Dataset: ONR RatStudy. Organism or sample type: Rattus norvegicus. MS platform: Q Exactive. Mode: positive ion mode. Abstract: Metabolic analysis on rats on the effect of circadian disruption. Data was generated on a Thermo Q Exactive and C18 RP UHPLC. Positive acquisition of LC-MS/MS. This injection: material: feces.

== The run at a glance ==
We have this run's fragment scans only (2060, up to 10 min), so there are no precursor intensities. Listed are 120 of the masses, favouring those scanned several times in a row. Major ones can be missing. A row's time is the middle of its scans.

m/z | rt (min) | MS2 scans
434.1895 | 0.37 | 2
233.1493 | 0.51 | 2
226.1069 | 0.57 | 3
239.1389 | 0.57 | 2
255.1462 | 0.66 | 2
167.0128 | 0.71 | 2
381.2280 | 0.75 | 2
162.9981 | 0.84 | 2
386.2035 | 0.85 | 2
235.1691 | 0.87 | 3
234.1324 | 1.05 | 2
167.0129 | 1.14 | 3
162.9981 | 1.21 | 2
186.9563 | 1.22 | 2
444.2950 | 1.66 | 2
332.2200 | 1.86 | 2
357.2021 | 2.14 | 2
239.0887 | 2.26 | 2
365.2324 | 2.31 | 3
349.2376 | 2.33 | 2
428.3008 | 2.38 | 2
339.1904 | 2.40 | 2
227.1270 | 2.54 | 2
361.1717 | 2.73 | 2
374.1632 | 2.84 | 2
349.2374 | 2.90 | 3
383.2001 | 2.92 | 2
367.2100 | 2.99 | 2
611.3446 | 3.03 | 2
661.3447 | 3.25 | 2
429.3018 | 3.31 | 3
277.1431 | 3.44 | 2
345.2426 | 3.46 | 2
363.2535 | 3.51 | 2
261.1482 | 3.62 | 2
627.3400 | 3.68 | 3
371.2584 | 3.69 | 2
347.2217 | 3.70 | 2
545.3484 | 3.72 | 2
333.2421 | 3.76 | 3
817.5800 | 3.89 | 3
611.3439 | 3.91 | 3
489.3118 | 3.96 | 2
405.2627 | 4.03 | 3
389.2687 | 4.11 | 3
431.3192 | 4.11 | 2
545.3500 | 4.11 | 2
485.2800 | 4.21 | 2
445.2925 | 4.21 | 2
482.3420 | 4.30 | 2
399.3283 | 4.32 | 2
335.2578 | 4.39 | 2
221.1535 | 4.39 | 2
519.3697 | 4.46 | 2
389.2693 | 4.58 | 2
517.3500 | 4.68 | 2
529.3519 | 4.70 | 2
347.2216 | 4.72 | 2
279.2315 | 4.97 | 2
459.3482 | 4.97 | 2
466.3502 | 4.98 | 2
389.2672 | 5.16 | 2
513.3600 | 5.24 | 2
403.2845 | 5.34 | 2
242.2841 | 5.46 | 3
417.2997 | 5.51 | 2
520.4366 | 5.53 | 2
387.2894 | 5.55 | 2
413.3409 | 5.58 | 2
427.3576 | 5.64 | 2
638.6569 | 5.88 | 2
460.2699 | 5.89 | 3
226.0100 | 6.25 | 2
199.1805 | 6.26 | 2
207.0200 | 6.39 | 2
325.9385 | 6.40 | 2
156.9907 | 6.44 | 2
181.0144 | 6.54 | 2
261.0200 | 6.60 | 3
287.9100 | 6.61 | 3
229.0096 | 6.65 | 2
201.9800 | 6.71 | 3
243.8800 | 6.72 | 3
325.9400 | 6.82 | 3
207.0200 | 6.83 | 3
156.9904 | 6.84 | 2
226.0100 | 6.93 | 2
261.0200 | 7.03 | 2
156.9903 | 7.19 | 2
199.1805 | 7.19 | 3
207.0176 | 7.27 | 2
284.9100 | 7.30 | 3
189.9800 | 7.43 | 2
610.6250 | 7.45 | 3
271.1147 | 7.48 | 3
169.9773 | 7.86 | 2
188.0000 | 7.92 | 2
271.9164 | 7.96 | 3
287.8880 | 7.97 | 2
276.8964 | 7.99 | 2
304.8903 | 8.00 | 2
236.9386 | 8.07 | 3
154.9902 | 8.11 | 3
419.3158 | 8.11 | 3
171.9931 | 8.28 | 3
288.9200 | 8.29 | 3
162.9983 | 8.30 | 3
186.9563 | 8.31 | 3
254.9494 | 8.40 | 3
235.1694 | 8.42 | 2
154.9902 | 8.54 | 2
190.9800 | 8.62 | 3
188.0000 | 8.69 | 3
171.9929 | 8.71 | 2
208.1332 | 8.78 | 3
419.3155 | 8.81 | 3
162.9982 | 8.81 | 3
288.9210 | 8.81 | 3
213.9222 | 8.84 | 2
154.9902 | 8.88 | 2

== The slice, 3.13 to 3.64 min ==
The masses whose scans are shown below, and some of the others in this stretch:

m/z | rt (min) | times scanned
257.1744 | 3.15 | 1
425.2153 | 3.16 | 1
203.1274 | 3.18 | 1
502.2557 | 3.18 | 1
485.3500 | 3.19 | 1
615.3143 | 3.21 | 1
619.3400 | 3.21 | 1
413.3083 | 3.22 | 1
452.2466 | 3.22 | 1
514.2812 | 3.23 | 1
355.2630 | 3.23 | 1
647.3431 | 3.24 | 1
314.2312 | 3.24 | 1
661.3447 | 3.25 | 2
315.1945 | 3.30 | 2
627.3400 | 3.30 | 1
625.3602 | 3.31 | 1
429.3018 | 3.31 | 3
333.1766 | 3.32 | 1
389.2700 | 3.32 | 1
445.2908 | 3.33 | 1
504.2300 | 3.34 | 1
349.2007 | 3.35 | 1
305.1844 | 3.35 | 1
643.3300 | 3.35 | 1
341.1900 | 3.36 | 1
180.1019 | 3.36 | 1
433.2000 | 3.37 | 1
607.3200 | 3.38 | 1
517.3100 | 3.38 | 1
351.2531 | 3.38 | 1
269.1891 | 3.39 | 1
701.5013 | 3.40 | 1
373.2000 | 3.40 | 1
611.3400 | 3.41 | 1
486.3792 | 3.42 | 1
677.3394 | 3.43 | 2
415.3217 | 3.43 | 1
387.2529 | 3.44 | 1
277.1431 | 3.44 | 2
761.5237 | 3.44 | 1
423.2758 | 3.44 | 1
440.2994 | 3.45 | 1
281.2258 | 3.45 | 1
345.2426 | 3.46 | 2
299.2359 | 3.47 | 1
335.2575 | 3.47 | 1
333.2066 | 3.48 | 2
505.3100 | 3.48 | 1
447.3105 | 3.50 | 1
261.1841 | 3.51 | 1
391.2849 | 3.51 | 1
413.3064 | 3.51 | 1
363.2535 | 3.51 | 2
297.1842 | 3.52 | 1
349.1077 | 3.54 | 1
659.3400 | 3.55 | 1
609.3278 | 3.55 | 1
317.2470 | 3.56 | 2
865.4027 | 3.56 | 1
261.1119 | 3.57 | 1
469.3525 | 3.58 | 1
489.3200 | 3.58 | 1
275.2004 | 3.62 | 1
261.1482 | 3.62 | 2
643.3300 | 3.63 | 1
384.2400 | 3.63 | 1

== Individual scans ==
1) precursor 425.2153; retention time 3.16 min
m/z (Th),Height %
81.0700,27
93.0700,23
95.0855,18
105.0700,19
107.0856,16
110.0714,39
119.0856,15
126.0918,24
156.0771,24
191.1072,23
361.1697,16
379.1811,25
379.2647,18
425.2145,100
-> By mass alone: 126.0918 C7H12NO+, 119.0856 C9H11+, 107.0856 C8H11+, 105.0700 C8H9+, 95.0855 C7H11+, 93.0700 C7H9+, 81.0700 C6H9+. Formula: undetermined. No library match.

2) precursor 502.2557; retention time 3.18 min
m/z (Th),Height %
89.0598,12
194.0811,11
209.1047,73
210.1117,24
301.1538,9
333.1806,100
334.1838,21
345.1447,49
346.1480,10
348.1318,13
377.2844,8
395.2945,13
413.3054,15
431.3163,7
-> By mass alone: 89.0598 C4H9O2+. Formula: undetermined. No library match.

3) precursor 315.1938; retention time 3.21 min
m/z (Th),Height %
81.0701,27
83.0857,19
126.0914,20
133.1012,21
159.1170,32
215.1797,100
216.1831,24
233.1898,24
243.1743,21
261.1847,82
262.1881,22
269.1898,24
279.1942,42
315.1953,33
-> Ion formula C20H27O3+; adduct and structure open.
Fragment ions:
- 81.0701 C6H9+
- 83.0857 C6H11+
- 133.1012 C10H13+
- 159.1170 C12H15+
- 215.1797 C16H23+
- 233.1898 C16H25O+ (loss of C4H2O2)
- 243.1743 C17H23O+ (loss of C3H4O2)
- 261.1847 C17H25O2+ (loss of C3H2O)
- 269.1898 C19H25O+ (loss of CH2O2)
- 315.1953 precursor

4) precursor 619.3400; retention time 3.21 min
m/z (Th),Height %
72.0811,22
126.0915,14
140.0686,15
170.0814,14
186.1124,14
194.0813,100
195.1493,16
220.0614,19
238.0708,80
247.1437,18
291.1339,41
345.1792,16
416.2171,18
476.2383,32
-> By mass alone: 72.0811 C4H10N+. Formula: undetermined. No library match.

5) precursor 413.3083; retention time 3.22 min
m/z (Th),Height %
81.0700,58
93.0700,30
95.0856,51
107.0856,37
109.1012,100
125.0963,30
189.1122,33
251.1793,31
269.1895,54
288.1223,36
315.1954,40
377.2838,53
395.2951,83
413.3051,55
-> Ion formula C27H41O3+; adduct and structure open.
Chance of each structure:
- 11% Calcipotriol, C=C1C(=CC=C2CCCC3(C)C2CCC3C(C)C=CC(O)C2CC2)CC(O)CC1O as [M+H]+
- 5% CC(C)(O)CCC(O)C(C)(O)C1CCC2=C3C=CC4CC(O)C(O)CC4(C)C3CCC21C as [M+H-2H2O]+
- 4% CC(C)(O)CC=CC(C)(O)C1CCC2(O)C3=CCC4CC(O)C(O)CC4(C)C3CCC12C as [M+H-2H2O]+
- 80% something else
Fragment ions:
- 81.0700 C6H9+
- 93.0700 C7H9+
- 95.0856 C7H11+
- 107.0856 C8H11+
- 109.1012 C8H13+
- 125.0963 C8H13O+
- 251.1793 C19H23+
- 269.1895 C19H25O+
- 315.1954 C20H27O3+ (loss of C7H14)
- 377.2838 C27H37O+ (loss of 2 H2O)
- 395.2951 C27H39O2+ (loss of H2O)
- 413.3051 precursor

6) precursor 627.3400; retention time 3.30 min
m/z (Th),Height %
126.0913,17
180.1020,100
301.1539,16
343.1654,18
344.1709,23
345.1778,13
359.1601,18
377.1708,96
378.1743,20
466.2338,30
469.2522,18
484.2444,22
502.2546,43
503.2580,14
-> Likely formula C33H46N4O8 ([M+H]+, ion C33H47N4O8+).
Fragment ions:
- 126.0913 C7H12NO+
- 180.1020 C10H14NO2+
- 301.1539 C17H21N2O3+
- 343.1654 C19H23N2O4+
- 344.1709 C16H26NO7+
- 345.1778 C14H25N4O6+
- 359.1601 C19H23N2O5+
- 377.1708 C19H25N2O6+
- 466.2338 C26H32N3O5+
- 469.2522 C23H37N2O8+
- 484.2444 C26H34N3O6+
- 502.2546 C26H36N3O7+

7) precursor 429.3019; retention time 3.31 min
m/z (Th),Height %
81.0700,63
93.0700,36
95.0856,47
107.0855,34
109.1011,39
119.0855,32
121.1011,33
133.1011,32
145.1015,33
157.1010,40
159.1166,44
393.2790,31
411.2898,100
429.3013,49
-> Level 3: related to the [M+H]+ ion of 9-acetyl-17-hydroxy-10,14-dimethyl-20-oxahexacyclo[11.9.0.0<2,10>.0<4,9>.0<14, 19>.0<19,21>]docosane, CC(=O)C12CCCCC1CC1C3CC4OC45CC(O)CCC5(C)C3CCC12C, with +C2H2O (+42.0106 Da). (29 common, 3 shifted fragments) So [M+H]+ of C27H40O4. The formula is firmer than the structure.
Fragment ions:
- 81.0700 C6H9+
- 93.0700 C7H9+
- 95.0856 C7H11+
- 107.0855 C8H11+
- 109.1011 C8H13+
- 119.0855 C9H11+
- 133.1011 C10H13+
- 145.1015 C11H13+
- 157.1010 C12H13+
- 159.1166 C12H15+
- 393.2790 C27H37O2+ (loss of 2 H2O)
- 411.2898 C27H39O3+ (loss of H2O)
- 429.3013 precursor

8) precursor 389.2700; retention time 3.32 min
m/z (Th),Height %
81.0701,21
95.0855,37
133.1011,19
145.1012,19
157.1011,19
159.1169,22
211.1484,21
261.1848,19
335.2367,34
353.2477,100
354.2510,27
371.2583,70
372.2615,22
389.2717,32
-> Ion formula C24H37O4+; adduct and structure open. Class: Steroids and steroid derivatives.
Fragment ions:
- 81.0701 C6H9+
- 95.0855 C7H11+
- 133.1011 C10H13+
- 145.1012 C11H13+
- 157.1011 C12H13+
- 159.1169 C12H15+
- 211.1484 C16H19+
- 261.1848 C17H25O2+
- 335.2367 C24H31O+ (loss of 3 H2O)
- 353.2477 C24H33O2+ (loss of 2 H2O)
- 371.2583 C24H35O3+ (loss of H2O)
- 389.2717 precursor

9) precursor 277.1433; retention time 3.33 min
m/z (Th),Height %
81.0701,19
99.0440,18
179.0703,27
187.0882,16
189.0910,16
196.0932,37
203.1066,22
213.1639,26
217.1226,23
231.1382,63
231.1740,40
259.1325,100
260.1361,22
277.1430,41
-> Ion formula C16H21O4+; adduct and structure open.
Chance of each structure:
- 10% CC(=CCC1=C(C)C(=O)C(C)=C(C)C1=O)CCC(=O)O as [M+H]+
- 5% Cc1c(C)c(O)c(C=CC2(C)CCC(=O)O2)c(C)c1O as [M+H]+
- 4% Tocopheronic acid, CC1=C(C)C(=O)C(CCC(C)(O)CCC(=O)O)=C(C)C1=O as [M+H-H2O]+
- 81% something else
Fragment ions:
- 81.0701 C6H9+
- 99.0440 C5H7O2+
- 179.0703 C10H11O3+ (loss of C6H10O)
- 189.0910 C12H13O2+ (loss of C4H8O2)
- 203.1066 C13H15O2+ (loss of C3H6O2)
- 217.1226 C14H17O2+ (loss of C2H4O2)
- 231.1382 C15H19O2+ (loss of CH2O2)
- 259.1325 C16H19O3+ (loss of H2O)
- 277.1430 precursor

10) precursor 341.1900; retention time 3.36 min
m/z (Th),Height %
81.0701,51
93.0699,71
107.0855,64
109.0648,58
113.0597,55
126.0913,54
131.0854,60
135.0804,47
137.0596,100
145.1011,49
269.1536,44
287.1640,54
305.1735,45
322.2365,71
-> By mass alone: 145.1011 C11H13+, 131.0854 C10H11+, 107.0855 C8H11+, 93.0699 C7H9+, 81.0701 C6H9+. Formula: undetermined. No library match.

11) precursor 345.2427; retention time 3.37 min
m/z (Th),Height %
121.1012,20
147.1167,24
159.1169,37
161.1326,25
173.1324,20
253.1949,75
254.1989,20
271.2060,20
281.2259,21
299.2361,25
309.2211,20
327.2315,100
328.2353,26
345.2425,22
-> Ion formula C22H33O3+; adduct and structure open.
Fragment ions:
- 147.1167 C11H15+
- 159.1169 C12H15+
- 161.1326 C12H17+
- 173.1324 C13H17+
- 253.1949 C19H25+ (loss of C3H8O3)
- 271.2060 C19H27O+ (loss of C3H6O2)
- 281.2259 C21H29+ (loss of CH2O2 + H2O)
- 299.2361 C21H31O+ (loss of CH2O2)
- 309.2211 C22H29O+ (loss of 2 H2O)
- 327.2315 C22H31O2+ (loss of H2O)
- 345.2425 precursor

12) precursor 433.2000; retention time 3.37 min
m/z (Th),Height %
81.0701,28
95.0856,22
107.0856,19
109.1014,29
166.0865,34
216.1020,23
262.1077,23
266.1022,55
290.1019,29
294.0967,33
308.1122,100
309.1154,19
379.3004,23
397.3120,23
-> By mass alone: 109.1014 C8H13+, 107.0856 C8H11+, 95.0856 C7H11+, 81.0701 C6H9+. Formula: undetermined. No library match.

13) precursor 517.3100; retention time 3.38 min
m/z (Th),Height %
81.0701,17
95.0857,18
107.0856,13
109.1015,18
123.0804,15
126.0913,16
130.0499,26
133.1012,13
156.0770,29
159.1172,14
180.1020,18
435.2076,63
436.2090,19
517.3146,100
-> By mass alone: 159.1172 C12H15+, 133.1012 C10H13+, 130.0499 C5H8NO3+, 109.1015 C8H13+, 107.0856 C8H11+, 95.0857 C7H11+, 81.0701 C6H9+. Formula: undetermined. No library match.

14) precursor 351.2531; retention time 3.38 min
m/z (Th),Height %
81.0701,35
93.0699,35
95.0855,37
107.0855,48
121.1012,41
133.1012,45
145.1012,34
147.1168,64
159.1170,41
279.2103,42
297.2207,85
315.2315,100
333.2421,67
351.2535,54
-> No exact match. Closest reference: aphidicolin, CC1(CO)C(O)CCC2(C)C1CCC1CC3CC12CCC3(O)CO ([M+H-H2O]+ 321.2424), shifted by +30.0106 (+CH2O). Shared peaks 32, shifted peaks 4. That gives C21H35O4+. The scaffold is a hypothesis.
Fragment ions:
- 81.0701 C6H9+
- 93.0699 C7H9+
- 95.0855 C7H11+
- 107.0855 C8H11+
- 133.1012 C10H13+
- 145.1012 C11H13+
- 147.1168 C11H15+
- 159.1170 C12H15+
- 297.2207 C21H29O+ (loss of 3 H2O)
- 315.2315 C21H31O2+ (loss of 2 H2O)
- 333.2421 C21H33O3+ (loss of H2O)
- 351.2535 precursor

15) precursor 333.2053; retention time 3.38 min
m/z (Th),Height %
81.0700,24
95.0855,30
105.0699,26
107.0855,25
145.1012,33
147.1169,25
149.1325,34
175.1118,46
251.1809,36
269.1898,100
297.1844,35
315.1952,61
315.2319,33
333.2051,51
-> Ion formula C20H29O4+; adduct and structure open.
Fragment ions:
- 81.0700 C6H9+
- 95.0855 C7H11+
- 105.0699 C8H9+
- 107.0855 C8H11+
- 145.1012 C11H13+
- 147.1169 C11H15+
- 149.1325 C11H17+
- 175.1118 C12H15O+
- 251.1809 C19H23+
- 269.1898 C19H25O+ (loss of CH2O2 + H2O)
- 297.1844 C20H25O2+ (loss of 2 H2O)
- 315.1952 C20H27O3+ (loss of H2O)
- 333.2051 precursor

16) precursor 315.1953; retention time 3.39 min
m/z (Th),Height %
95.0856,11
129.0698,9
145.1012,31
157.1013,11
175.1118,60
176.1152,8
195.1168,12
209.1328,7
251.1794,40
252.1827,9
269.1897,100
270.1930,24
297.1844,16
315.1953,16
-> Ion formula C20H27O3+; adduct and structure open.
Fragment ions:
- 95.0856 C7H11+
- 129.0698 C10H9+
- 145.1012 C11H13+
- 157.1013 C12H13+
- 175.1118 C12H15O+
- 195.1168 C15H15+
- 209.1328 C16H17+
- 251.1794 C19H23+ (loss of CH2O2 + H2O)
- 269.1897 C19H25O+ (loss of CH2O2)
- 297.1844 C20H25O2+ (loss of H2O)
- 315.1953 precursor

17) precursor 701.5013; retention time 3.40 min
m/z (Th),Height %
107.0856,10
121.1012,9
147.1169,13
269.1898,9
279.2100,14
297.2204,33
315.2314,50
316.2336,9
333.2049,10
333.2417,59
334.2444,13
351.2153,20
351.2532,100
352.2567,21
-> The ion at 351.2532 would be the monomer if this is a proton-bound dimer. By mass alone: 147.1169 C11H15+, 107.0856 C8H11+. Formula: undetermined. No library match.

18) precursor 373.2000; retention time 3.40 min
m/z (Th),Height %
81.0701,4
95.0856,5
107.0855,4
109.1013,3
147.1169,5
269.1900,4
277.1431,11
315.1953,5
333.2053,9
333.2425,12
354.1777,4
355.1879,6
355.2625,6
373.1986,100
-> By mass alone: 147.1169 C11H15+, 109.1013 C8H13+, 107.0855 C8H11+, 95.0856 C7H11+, 81.0701 C6H9+. Formula: undetermined. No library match.

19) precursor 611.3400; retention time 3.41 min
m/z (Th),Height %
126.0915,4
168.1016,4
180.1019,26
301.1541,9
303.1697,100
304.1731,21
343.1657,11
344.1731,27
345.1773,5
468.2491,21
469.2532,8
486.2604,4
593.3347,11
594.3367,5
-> Likely formula C33H46N4O7 ([M+H]+, ion C33H47N4O7+).
Fragment ions:
- 126.0915 C7H12NO+
- 180.1019 C10H14NO2+
- 301.1541 C17H21N2O3+
- 303.1697 C17H23N2O3+
- 343.1657 C19H23N2O4+
- 344.1731 C19H24N2O4+•
- 468.2491 C26H34N3O5+
- 593.3347 C33H45N4O6+ (loss of H2O)

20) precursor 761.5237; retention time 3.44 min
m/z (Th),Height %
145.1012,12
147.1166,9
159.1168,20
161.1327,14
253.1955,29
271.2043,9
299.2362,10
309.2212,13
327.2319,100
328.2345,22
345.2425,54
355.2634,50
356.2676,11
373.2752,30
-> Tentative composition C44H73O10+.
Fragment ions:
- 145.1012 C11H13+
- 147.1166 C11H15+
- 159.1168 C12H15+
- 161.1327 C12H17+
- 253.1955 C19H25+
- 271.2043 C19H27O+
- 299.2362 C21H31O+
- 309.2212 C22H29O+
- 327.2319 C22H31O2+
- 345.2425 C22H33O3+
- 355.2634 C24H35O2+
- 373.2752 C24H37O3+

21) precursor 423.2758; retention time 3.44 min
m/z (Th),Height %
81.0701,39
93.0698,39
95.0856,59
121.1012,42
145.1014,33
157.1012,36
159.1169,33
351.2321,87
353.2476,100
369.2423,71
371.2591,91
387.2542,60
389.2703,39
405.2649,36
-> Tentative composition C24H39O6+.
Chance of each structure for C24H38O6 [M+H]+:
- 8% CC(CCC(=O)O)C1CCC2C3C(=O)C(O)C4CC(O)CCC4(C)C3CC(O)C12C
- 7% CC(CCC(=O)O)C1CCC2C3C(O)CC4CC(O)CCC4(C)C3C(=O)C(O)C12C
- 85% something else
Fragment ions:
- 81.0701 C6H9+
- 93.0698 C7H9+
- 95.0856 C7H11+
- 145.1014 C11H13+
- 157.1012 C12H13+
- 159.1169 C12H15+
- 351.2321 C24H31O2+
- 369.2423 C24H33O3+ (loss of 3 H2O)
- 387.2542 C24H35O4+ (loss of 2 H2O)
- 405.2649 C24H37O5+ (loss of H2O)

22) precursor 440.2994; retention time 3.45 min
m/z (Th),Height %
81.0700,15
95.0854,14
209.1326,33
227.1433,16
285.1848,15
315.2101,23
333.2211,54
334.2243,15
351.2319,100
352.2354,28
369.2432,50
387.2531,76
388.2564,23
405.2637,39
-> Likely formula C24H38O6 ([M+NH4]+, ion C24H42NO6+).
Chance of each structure for C24H38O6 [M+NH4]+:
- 15% CC(CCC(=O)O)C1CCC2C3C(=O)C(O)C4CC(O)CCC4(C)C3CC(O)C12C
- 11% CC(CCC(=O)O)C1CCC2C3C(O)CC4CC(O)CCC4(C)C3C(=O)C(O)C12C
- 5% CC(CCC(=O)O)C1CCC2C3C(O)CC4CC(=O)C(O)CC4(C)C3CC(O)C12C
- 69% something else
Fragment ions:
- 81.0700 C6H9+
- 95.0854 C7H11+
- 209.1326 C16H17+
- 227.1433 C16H19O+
- 351.2319 C24H31O2+
- 369.2432 C24H33O3+
- 387.2531 C24H35O4+ (loss of 2 H2O + NH3)
- 405.2637 C24H37O5+ (loss of H2O + NH3)

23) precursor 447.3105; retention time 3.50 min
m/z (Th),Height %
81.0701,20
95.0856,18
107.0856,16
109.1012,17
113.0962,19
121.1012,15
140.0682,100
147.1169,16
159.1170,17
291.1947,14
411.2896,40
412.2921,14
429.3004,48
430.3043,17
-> Ion formula C27H43O5+; adduct and structure open.
Fragment ions:
- 81.0701 C6H9+
- 95.0856 C7H11+
- 107.0856 C8H11+
- 109.1012 C8H13+
- 113.0962 C7H13O+
- 147.1169 C11H15+
- 159.1170 C12H15+
- 291.1947 C18H27O3+
- 411.2896 C27H39O3+ (loss of 2 H2O)
- 429.3004 C27H41O4+ (loss of H2O)

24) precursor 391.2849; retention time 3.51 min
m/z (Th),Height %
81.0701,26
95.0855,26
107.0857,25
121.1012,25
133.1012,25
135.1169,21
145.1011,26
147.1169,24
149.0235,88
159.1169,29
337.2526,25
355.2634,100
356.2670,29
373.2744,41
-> Ion formula C24H39O4+; adduct and structure open.
Fragment ions:
- 81.0701 C6H9+
- 95.0855 C7H11+
- 107.0857 C8H11+
- 133.1012 C10H13+
- 135.1169 C10H15+
- 145.1011 C11H13+
- 147.1169 C11H15+
- 149.0235 C8H5O3+
- 159.1169 C12H15+
- 337.2526 C24H33O+ (loss of 3 H2O)
- 355.2634 C24H35O2+ (loss of 2 H2O)
- 373.2744 C24H37O3+ (loss of H2O)

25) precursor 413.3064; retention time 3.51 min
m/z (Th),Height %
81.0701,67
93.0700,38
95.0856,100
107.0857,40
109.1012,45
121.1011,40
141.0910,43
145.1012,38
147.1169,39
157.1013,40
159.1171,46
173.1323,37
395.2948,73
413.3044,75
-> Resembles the [M+H-H2O]+ spectrum of 9-acetyl-17-hydroxy-10,14-dimethyl-20-oxahexacyclo[11.9.0.0<2,10>.0<4,9>.0<14, 19>.0<19,21>]docosane (CC(=O)C12CCCCC1CC1C3CC4OC45CC(O)CCC5(C)C3CCC12C, m/z 369.2788); the precursor differs by +C2H4O. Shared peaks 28, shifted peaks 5. That gives C27H41O3+. The scaffold is a hypothesis.
Fragment ions:
- 81.0701 C6H9+
- 93.0700 C7H9+
- 95.0856 C7H11+
- 107.0857 C8H11+
- 109.1012 C8H13+
- 145.1012 C11H13+
- 147.1169 C11H15+
- 157.1013 C12H13+
- 159.1171 C12H15+
- 173.1323 C13H17+
- 395.2948 C27H39O2+ (loss of H2O)
- 413.3044 precursor

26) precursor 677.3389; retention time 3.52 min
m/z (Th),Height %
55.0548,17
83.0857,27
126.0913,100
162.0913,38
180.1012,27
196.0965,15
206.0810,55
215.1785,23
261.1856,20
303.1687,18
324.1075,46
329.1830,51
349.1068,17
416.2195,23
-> By mass alone: 83.0857 C6H11+, 55.0548 C4H7+. Formula: undetermined. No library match.

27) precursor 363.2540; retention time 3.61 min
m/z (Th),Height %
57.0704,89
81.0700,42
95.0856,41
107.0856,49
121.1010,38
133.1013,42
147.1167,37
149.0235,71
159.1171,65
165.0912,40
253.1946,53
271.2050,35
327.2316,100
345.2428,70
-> Ion formula C22H35O4+; adduct and structure open.
Fragment ions:
- 57.0704 C4H9+
- 81.0700 C6H9+
- 95.0856 C7H11+
- 107.0856 C8H11+
- 133.1013 C10H13+
- 147.1167 C11H15+
- 149.0235 C8H5O3+
- 159.1171 C12H15+
- 165.0912 C10H13O2+
- 253.1946 C19H25+
- 271.2050 C19H27O+ (loss of C3H8O3)
- 327.2316 C22H31O2+ (loss of 2 H2O)
- 345.2428 C22H33O3+ (loss of H2O)

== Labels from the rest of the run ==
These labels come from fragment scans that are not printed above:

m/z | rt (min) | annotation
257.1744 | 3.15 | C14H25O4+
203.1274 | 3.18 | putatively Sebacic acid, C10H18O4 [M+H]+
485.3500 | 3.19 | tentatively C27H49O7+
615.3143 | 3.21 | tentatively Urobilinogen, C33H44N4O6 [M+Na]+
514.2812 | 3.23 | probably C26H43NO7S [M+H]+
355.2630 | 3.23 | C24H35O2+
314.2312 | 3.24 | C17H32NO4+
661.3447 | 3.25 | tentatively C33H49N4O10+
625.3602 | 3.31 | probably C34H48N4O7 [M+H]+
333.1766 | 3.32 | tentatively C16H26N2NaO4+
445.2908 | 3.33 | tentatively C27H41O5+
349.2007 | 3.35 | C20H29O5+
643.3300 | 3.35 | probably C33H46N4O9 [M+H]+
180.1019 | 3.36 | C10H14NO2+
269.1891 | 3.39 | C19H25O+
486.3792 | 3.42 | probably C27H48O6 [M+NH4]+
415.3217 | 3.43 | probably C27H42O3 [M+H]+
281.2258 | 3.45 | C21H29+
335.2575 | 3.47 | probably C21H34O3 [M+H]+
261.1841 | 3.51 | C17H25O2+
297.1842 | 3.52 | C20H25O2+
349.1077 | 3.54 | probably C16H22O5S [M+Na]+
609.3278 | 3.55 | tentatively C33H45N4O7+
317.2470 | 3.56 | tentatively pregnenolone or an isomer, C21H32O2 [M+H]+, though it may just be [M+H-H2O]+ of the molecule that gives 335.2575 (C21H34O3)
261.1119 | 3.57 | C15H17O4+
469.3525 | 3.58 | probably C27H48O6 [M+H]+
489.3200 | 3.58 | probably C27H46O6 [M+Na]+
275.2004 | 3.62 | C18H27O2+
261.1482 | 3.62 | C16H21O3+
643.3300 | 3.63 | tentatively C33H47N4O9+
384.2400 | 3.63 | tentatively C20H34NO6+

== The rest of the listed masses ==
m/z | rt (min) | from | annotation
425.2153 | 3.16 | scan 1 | unlabelled
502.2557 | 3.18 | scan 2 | unlabelled
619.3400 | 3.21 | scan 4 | unlabelled
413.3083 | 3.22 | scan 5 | C27H41O3+
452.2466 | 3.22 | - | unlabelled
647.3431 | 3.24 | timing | probably [M+Na]+ of the molecule that gives 625.3602 (C34H48N4O7)
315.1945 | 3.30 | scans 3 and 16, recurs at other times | C20H27O3+ (perhaps background, or a peak's tail)
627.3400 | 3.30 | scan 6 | probably C33H46N4O8 [M+H]+
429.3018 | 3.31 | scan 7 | probably C27H40O4 [M+H]+
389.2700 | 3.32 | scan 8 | C24H37O4+
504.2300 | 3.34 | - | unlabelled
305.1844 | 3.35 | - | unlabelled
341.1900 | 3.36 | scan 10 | unlabelled
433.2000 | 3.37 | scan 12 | unlabelled
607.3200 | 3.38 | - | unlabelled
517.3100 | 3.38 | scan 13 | unlabelled
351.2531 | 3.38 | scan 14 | C21H35O4+
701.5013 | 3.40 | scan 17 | unlabelled
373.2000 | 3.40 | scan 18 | unlabelled
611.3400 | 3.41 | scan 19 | probably C33H46N4O7 [M+H]+
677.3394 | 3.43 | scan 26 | unlabelled
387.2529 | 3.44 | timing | probably [M+H-2H2O]+ of the molecule that gives 440.2994 (C24H38O6)
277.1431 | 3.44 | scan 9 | C16H21O4+
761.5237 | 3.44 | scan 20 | tentatively C44H73O10+
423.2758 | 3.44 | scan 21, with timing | probably [M+H]+ of the molecule that gives 440.2994 (C24H38O6)
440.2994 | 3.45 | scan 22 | probably C24H38O6 [M+NH4]+
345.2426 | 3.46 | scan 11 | C22H33O3+
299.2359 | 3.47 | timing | probably [M+H-2H2O]+ of the molecule that gives 335.2575 (C21H34O3)
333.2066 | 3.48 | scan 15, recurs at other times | C20H29O4+ (perhaps background, or a peak's tail)
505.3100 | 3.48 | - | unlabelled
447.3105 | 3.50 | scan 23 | C27H43O5+
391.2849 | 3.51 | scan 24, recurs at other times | C24H39O4+ (perhaps background, or a peak's tail)
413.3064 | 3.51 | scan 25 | C27H41O3+
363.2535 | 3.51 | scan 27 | C22H35O4+
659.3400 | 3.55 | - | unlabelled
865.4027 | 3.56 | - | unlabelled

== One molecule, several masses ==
- At 3.31 min, 2 masses probably come from one molecule, C34H48N4O7: 625.3602 [M+H]+ and 647.3431 [M+Na]+.
- At 3.45 min, 3 masses probably come from one molecule, C24H38O6: 440.2994 [M+NH4]+, 423.2758 [M+H]+ and 387.2529 [M+H-2H2O]+.
- At 3.47 min, 2 masses probably come from one molecule, C21H34O3: 335.2575 [M+H]+ and 299.2359 [M+H-2H2O]+.